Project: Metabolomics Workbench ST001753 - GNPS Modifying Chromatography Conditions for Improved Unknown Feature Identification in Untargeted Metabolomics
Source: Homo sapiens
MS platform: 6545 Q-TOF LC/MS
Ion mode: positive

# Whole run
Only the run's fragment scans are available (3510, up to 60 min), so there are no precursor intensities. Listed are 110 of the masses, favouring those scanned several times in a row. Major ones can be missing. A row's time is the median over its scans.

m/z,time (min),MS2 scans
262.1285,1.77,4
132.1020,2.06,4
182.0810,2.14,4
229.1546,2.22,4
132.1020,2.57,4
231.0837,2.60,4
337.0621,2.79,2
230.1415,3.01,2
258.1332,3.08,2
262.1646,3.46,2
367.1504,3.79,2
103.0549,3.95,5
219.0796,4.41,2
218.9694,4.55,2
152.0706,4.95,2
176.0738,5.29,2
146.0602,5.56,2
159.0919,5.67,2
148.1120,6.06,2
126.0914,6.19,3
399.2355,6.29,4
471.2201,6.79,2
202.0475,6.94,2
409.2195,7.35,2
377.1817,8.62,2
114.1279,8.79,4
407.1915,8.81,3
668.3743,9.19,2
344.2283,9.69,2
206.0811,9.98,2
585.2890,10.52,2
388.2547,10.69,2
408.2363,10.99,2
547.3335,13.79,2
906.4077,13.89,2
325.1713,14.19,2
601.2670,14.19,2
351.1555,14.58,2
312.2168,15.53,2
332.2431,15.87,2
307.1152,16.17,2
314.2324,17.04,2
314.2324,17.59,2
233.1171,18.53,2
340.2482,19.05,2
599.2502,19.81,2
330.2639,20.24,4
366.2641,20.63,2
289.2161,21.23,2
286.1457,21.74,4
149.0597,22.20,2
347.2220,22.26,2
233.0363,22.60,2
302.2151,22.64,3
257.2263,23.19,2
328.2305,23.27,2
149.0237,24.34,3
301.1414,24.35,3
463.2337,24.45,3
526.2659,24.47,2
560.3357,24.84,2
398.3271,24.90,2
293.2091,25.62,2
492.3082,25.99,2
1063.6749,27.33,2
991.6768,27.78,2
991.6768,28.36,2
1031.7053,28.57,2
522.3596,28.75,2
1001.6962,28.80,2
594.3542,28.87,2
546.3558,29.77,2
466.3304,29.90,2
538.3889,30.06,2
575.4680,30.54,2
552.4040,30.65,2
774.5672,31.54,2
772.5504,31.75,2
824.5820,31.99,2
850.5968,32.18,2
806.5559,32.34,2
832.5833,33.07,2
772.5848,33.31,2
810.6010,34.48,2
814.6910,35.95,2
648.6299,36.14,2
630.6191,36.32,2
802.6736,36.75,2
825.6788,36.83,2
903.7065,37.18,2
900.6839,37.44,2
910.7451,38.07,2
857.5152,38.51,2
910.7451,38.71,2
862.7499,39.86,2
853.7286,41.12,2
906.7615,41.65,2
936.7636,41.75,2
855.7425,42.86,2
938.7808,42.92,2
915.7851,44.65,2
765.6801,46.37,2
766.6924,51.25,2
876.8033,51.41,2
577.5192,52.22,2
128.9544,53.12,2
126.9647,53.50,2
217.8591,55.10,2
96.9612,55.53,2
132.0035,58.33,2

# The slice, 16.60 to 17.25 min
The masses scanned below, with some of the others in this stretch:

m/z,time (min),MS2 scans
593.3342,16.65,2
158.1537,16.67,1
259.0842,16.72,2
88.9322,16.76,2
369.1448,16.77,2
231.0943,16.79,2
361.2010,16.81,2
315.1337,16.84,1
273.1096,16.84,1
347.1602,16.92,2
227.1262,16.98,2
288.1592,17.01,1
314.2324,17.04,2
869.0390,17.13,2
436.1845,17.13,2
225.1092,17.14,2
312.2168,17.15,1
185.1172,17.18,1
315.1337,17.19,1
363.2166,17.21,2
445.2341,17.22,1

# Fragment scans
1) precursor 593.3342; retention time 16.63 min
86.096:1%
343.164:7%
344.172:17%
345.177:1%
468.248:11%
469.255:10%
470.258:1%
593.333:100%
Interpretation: Likely formula C33H44N4O6 ([M+H]+, ion C33H45N4O6+).
Candidates for C33H44N4O6 [M+H]+, with the chance of each:
  CCC1=C(C)C(Cc2[nH]c(C=C3N=C(CC4NC(=O)C(C)C4CC)C(C)=C3CCC(=O)O)c(CCC(=O)O)c2C)NC1=O (in silico), p=0.19
  not listed, p=0.81
Peak assignments:
  343.164 C19H23N2O4+
  344.172 C19H24N2O4+•
  468.248 C26H34N3O5+
  469.255 C28H37O6+
  593.333 C33H45N4O6+ (precursor)

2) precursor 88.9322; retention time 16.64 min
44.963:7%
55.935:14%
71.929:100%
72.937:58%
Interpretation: Reads as inorganic or metal-containing ion.

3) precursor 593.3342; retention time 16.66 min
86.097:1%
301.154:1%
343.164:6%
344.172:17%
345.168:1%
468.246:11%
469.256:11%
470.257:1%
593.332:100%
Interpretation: Likely formula C33H44N4O6 ([M+H]+, ion C33H45N4O6+).
Candidates for C33H44N4O6 [M+H]+, with the chance of each:
  CCC1=C(C)C(Cc2[nH]c(C=C3N=C(CC4NC(=O)C(C)C4CC)C(C)=C3CCC(=O)O)c(CCC(=O)O)c2C)NC1=O (in silico), p=0.19
  not listed, p=0.81
Peak assignments:
  86.097 C5H12N+
  301.154 C17H21N2O3+
  343.164 C19H23N2O4+
  344.172 C19H24N2O4+•
  468.246 C26H34N3O5+
  469.256 C28H37O6+
  593.332 C33H45N4O6+ (precursor)

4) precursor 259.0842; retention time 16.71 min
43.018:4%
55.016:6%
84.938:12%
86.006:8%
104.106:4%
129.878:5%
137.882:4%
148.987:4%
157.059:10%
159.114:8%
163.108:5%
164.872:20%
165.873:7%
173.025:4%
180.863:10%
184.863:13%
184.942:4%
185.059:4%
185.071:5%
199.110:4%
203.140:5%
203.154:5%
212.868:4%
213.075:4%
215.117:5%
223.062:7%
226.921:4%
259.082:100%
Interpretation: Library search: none. Formula: undetermined. Mass differences fit 2 H2O to 223.062. By mass alone: 104.106 C5H14NO+, 43.018 C2H3O+. Possible markers: 104.106 (choline).

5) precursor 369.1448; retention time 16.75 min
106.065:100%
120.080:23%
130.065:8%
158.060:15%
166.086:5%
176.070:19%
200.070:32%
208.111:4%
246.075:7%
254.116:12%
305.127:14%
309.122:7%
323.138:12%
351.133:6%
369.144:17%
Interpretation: Likely formula C20H20N2O5 ([M+H]+, ion C20H21N2O5+).
Candidates for C20H20N2O5 [M+H]+, with the chance of each:
  O=C(O)CC(N=Cc1ccccc1)C(=O)NC(Cc1ccccc1)C(=O)O (in silico), p=0.13
  O=C(O)CC1NC(c2ccccc2)N(C(Cc2ccccc2)C(=O)O)C1=O (in silico), p=0.05
  not listed, p=0.82
Peak assignments:
  106.065 C7H8N+
  120.080 C8H10N+
  130.065 C9H8N+
  158.060 C10H8NO+
  166.086 C9H12NO2+
  176.070 C10H10NO2+
  200.070 C12H10NO2+
  246.075 C13H12NO4+
  254.116 C16H16NO2+
  305.127 C19H17N2O2+ loss of CH2O2 + H2O
  309.122 C18H17N2O3+ loss of C2H4O2
  323.138 C19H19N2O3+ loss of CH2O2
  351.133 C20H19N2O4+ loss of H2O
  369.144 C20H21N2O5+ (precursor)

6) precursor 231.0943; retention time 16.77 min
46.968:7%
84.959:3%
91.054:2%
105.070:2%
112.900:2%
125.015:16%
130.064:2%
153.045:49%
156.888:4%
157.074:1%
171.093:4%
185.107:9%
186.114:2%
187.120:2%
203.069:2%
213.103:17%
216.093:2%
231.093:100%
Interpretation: Best ion formula, uncertain: C14H16OP+. The call may need more than this one scan.
Candidates for C14H15OP [M+H]+, with the chance of each:
  Ethyldiphenylphosphine oxide, CCP(=O)(c1ccccc1)c1ccccc1, p=0.48
  not listed, p=0.52
Peak assignments:
  46.968 OP+
  125.015 C6H6OP+
  153.045 C8H10OP+ loss of C6H6
  231.093 C14H16OP+ (precursor)

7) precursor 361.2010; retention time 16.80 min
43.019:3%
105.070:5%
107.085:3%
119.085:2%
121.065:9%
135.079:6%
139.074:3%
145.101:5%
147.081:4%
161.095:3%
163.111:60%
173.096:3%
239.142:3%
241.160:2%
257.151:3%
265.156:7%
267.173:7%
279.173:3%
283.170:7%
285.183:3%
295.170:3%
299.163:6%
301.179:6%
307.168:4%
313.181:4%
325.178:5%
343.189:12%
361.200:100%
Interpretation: [M+H]+, C21H28O5, CC12CCC(=O)C=C1CCC1C2C(=O)CC2(C)C1CCC2(O)C(=O)CO, Cortisone [level 2].
Peak assignments:
  105.070 C8H9+
  107.085 C8H11+
  119.085 C9H11+
  121.065 C8H9O+
  135.079 C9H11O+
  139.074 C8H11O2+
  145.101 C11H13+
  147.081 C10H11O+
  161.095 C11H13O+
  163.111 C11H15O+
  173.096 C12H13O+
  239.142 C17H19O+
  241.160 C17H21O+
  265.156 C19H21O+
  267.173 C19H23O+ loss of C2H6O4
  279.173 C20H23O+
  283.170 C19H23O2+ loss of C2H6O3
  285.183 C19H25O2+ loss of C2H4O3
  295.170 C20H23O2+
  299.163 C19H23O3+ loss of C2H6O2
  301.179 C19H25O3+ (piece *C1(O)CCC2C3CCC4=CC(=O)CCC4(C)C3C(=O)CC21C)
  307.168 C21H23O2+ loss of 3 H2O
  313.181 C20H25O3+ loss of CH4O2
  325.178 C21H25O3+ loss of 2 H2O
  343.189 C21H27O4+ loss of H2O
  361.200 C21H29O5+ (precursor)

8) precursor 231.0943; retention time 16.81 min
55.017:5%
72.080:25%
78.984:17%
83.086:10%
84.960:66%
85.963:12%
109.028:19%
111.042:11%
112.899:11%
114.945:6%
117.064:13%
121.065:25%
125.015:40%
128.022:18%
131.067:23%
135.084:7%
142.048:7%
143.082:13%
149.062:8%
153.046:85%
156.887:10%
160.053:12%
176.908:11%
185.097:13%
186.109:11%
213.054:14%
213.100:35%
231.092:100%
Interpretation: Best ion formula, uncertain: C14H16OP+. The call may need more than this one scan.

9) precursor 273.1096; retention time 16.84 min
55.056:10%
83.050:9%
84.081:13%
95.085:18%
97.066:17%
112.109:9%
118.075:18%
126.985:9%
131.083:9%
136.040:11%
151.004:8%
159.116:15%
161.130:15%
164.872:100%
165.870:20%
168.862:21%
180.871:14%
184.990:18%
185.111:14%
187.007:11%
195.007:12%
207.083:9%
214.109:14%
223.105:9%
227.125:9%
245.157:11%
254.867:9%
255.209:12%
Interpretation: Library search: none. Formula: undetermined. By mass alone: 159.116 C12H15+, 95.085 C7H11+, 84.081 C5H10N+, 83.050 C5H7O+.

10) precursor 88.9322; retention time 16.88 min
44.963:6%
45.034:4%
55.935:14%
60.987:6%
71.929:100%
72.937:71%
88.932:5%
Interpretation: Reads as inorganic or metal-containing ion.

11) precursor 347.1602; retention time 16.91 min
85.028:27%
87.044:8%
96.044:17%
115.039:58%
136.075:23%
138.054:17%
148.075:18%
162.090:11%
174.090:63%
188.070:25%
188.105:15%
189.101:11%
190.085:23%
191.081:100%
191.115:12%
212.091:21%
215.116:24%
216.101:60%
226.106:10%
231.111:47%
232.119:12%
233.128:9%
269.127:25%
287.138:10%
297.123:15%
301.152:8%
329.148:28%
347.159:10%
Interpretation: Best ion formula, uncertain: C18H23N2O5+.
Peak assignments:
  85.028 C4H5O2+
  87.044 C4H7O2+
  96.044 C5H6NO+
  115.039 C5H7O3+
  136.075 C8H10NO+
  138.054 C7H8NO2+
  148.075 C9H10NO+
  162.090 C10H12NO+
  174.090 C11H12NO+
  188.070 C11H10NO2+
  189.101 C11H13N2O+
  190.085 C11H12NO2+
  191.081 C10H11N2O2+
  212.091 C10H14NO4+
  216.101 C13H14NO2+
  226.106 C11H16NO4+
  231.111 C13H15N2O2+
  232.119 C13H16N2O2+•
  233.128 C13H17N2O2+
  269.127 C16H17N2O2+ loss of C2H6O3
  287.138 C16H19N2O3+ loss of C2H4O2
  297.123 C17H17N2O3+
  329.148 C18H21N2O4+ loss of H2O
  347.159 C18H23N2O5+ (precursor)

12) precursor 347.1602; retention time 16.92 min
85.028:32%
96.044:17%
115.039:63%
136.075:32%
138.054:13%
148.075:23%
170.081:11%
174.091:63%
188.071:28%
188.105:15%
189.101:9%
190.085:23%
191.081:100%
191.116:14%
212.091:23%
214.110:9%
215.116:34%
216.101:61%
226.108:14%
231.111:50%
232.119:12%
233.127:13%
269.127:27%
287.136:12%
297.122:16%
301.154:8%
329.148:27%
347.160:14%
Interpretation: Best ion formula, uncertain: C18H23N2O5+.
Peak assignments:
  85.028 C4H5O2+
  96.044 C5H6NO+
  115.039 C5H7O3+
  136.075 C8H10NO+
  138.054 C7H8NO2+
  148.075 C9H10NO+
  170.081 C8H12NO3+
  174.091 C11H12NO+
  188.071 C11H10NO2+
  189.101 C11H13N2O+
  190.085 C11H12NO2+
  191.081 C10H11N2O2+
  212.091 C10H14NO4+
  215.116 C13H15N2O+
  216.101 C13H14NO2+
  226.108 C11H16NO4+
  231.111 C13H15N2O2+
  232.119 C10H18NO5+
  233.127 C13H17N2O2+
  269.127 C16H17N2O2+ loss of C2H6O3
  297.122 C17H17N2O3+
  301.154 C17H21N2O3+ loss of CH2O2
  329.148 C18H21N2O4+ loss of H2O
  347.160 C18H23N2O5+ (precursor)

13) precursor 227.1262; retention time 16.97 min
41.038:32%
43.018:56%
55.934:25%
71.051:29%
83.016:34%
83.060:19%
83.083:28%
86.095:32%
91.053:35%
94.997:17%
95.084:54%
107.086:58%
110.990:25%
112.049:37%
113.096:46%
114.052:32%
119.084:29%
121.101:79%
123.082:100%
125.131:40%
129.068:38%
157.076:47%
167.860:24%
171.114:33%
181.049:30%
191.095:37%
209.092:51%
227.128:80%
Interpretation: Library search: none. Formula: undetermined. Mass differences fit C5H8O4 to 95.084. By mass alone: 121.101 C9H13+, 119.084 C9H11+, 86.095 C5H12N+, 83.060 C4H7N2+, 43.018 C2H3O+, 41.038 C3H5+. Possible markers: 86.095 (leucine or isoleucine immonium).

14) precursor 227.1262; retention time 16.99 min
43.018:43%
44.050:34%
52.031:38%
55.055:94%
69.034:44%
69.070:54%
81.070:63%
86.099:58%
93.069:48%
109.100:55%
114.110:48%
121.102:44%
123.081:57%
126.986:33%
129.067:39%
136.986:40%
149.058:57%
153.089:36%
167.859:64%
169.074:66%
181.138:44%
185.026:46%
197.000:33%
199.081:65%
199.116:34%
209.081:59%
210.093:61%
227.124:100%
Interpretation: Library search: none. Formula: undetermined. By mass alone: 123.081 C8H11O+, 81.070 C6H9+, 69.070 C5H9+, 55.055 C4H7+, 44.050 C2H6N+, 43.018 C2H3O+.

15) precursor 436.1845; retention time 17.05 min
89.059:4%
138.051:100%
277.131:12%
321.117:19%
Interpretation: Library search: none. Formula candidates: C17H31N3O8P+ 0.09.

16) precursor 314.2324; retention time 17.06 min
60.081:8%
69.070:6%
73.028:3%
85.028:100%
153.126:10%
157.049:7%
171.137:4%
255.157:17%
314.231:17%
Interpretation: The ion is C17H32NO4+.
Peak assignments:
  60.081 C3H10N+
  69.070 C5H9+
  85.028 C4H5O2+
  153.126 C10H17O+
  157.049 C7H9O4+
  171.137 C10H19O2+
  255.157 C14H23O4+ loss of C3H9N
  314.231 C17H32NO4+ (precursor)

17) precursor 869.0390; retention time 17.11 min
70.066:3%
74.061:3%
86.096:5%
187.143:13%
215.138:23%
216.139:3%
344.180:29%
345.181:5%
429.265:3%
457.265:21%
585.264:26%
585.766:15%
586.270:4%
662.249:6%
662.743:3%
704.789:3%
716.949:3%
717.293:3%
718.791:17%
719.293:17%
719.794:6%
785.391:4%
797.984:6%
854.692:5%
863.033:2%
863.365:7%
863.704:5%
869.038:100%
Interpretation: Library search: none. Formula: undetermined. By mass alone: 86.096 C5H12N+, 74.061 C3H8NO+, 70.066 C4H8N+. Possible markers: 86.096 (leucine or isoleucine immonium).

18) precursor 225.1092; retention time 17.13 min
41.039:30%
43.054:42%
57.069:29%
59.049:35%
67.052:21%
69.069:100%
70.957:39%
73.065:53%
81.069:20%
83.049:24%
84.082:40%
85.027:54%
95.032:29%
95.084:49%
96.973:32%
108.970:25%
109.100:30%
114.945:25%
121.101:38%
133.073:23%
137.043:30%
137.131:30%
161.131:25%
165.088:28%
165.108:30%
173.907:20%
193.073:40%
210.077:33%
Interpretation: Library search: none. Formula: undetermined. Mass differences fit C2H4O2 to 165.088. By mass alone: 109.100 C8H13+, 81.069 C6H9+, 69.069 C5H9+, 59.049 C3H7O+, 57.069 C4H9+, 43.054 C3H7+, 41.039 C3H5+.

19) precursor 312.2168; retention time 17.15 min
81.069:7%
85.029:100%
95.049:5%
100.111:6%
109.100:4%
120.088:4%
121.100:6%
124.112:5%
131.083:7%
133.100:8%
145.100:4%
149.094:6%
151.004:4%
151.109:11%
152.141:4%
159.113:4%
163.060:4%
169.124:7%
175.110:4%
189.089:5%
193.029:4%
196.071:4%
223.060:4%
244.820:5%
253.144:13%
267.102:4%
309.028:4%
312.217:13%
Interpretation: Level 3: CAR 10:2 | C17H29NO4 | [M+H]+.
Peak assignments:
  81.069 C6H9+
  85.029 C4H5O2+
  95.049 C6H7O+
  100.111 C6H14N+
  109.100 C8H13+
  121.100 C9H13+
  124.112 C8H14N+
  253.144 C14H21O4+ loss of C3H9N
  312.217 C17H30NO4+ (precursor)

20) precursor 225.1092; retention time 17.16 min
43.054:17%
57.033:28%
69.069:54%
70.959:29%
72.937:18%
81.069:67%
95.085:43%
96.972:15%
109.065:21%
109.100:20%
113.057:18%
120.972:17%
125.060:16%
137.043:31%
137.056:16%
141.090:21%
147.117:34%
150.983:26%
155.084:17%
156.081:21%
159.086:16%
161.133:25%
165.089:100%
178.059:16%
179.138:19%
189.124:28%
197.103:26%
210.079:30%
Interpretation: Best ion formula, uncertain: C10H18NaO4+. The call may need more than this one scan.
Peak assignments:
  43.054 C3H7+
  57.033 C3H5O+
  69.069 C5H9+
  81.069 C6H9+
  95.085 C7H11+
  109.065 C7H9O+
  109.100 C8H13+
  113.057 C4H10NaO2+
  125.060 C7H9O2+
  141.090 C8H13O2+ loss of C2H5NaO2
  165.089 C8H14NaO2+ loss of C2H4O2

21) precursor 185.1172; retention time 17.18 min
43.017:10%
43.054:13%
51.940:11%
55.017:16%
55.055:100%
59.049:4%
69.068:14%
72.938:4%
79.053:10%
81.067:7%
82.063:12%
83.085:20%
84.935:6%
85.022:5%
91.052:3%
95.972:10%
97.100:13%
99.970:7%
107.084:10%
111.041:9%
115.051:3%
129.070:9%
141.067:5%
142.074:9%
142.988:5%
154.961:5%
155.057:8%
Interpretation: Likely formula C10H16O3 ([M+H]+, ion C10H17O3+).
Peak assignments:
  43.017 C2H3O+
  43.054 C3H7+
  55.017 C3H3O+
  55.055 C4H7+
  59.049 C3H7O+
  83.085 C6H11+
  97.100 C7H13+ loss of C3H4O3
  107.084 C8H11+ loss of C2H6O3

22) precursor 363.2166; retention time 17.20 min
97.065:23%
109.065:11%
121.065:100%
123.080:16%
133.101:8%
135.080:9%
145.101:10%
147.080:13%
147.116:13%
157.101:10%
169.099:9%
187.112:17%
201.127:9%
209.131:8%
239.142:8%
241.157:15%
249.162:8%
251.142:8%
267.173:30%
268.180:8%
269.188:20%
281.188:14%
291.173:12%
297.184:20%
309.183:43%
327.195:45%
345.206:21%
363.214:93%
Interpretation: Neutral formula C21H30O5 ([M+H]+); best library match Hydrocortisone, SMILES CC12CCC(=O)C=C1CCC1C2C(O)CC2(C)C1CCC2(O)C(=O)CO.
Peak assignments:
  97.065 C6H9O+
  109.065 C7H9O+
  121.065 C8H9O+
  123.080 C8H11O+
  135.080 C9H11O+
  145.101 C11H13+
  147.080 C10H11O+
  147.116 C11H15+
  157.101 C12H13+
  187.112 C13H15O+
  201.127 C14H17O+
  249.162 C19H21+
  251.142 C18H19O+
  267.173 C19H23O+
  269.188 C19H25O+ loss of C2H6O4
  281.188 C20H25O+
  291.173 C21H23O+
  297.184 C20H25O2+
  309.183 C21H25O2+ loss of 3 H2O
  327.195 C21H27O3+ loss of 2 H2O
  345.206 C21H29O4+ loss of H2O
  363.214 C21H31O5+ (precursor)

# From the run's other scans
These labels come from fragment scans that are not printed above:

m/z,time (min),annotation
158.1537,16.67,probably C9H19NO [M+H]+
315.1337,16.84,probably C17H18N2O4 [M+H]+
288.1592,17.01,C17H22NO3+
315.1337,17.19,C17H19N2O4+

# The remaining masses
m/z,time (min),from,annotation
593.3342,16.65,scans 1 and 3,probably C33H44N4O6 [M+H]+
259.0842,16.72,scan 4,unknown
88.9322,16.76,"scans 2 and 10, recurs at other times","probably an inorganic or metal-containing ion (perhaps background, or a peak's tail)"
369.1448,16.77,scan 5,probably C20H20N2O5 [M+H]+
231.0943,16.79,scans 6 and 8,tentatively C14H16OP+
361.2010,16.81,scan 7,"putatively Cortisone, C21H28O5 [M+H]+"
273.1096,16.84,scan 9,unknown
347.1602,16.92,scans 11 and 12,tentatively C18H23N2O5+
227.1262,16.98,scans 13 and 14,unknown
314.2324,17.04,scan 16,C17H32NO4+
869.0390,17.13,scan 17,unknown
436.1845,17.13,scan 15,unknown
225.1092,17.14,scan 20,tentatively C10H18NaO4+
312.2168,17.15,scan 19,"CAR 10:2, C17H29NO4 [M+H]+"
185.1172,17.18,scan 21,probably C10H16O3 [M+H]+
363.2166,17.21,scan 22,"putatively Hydrocortisone, C21H30O5 [M+H]+"
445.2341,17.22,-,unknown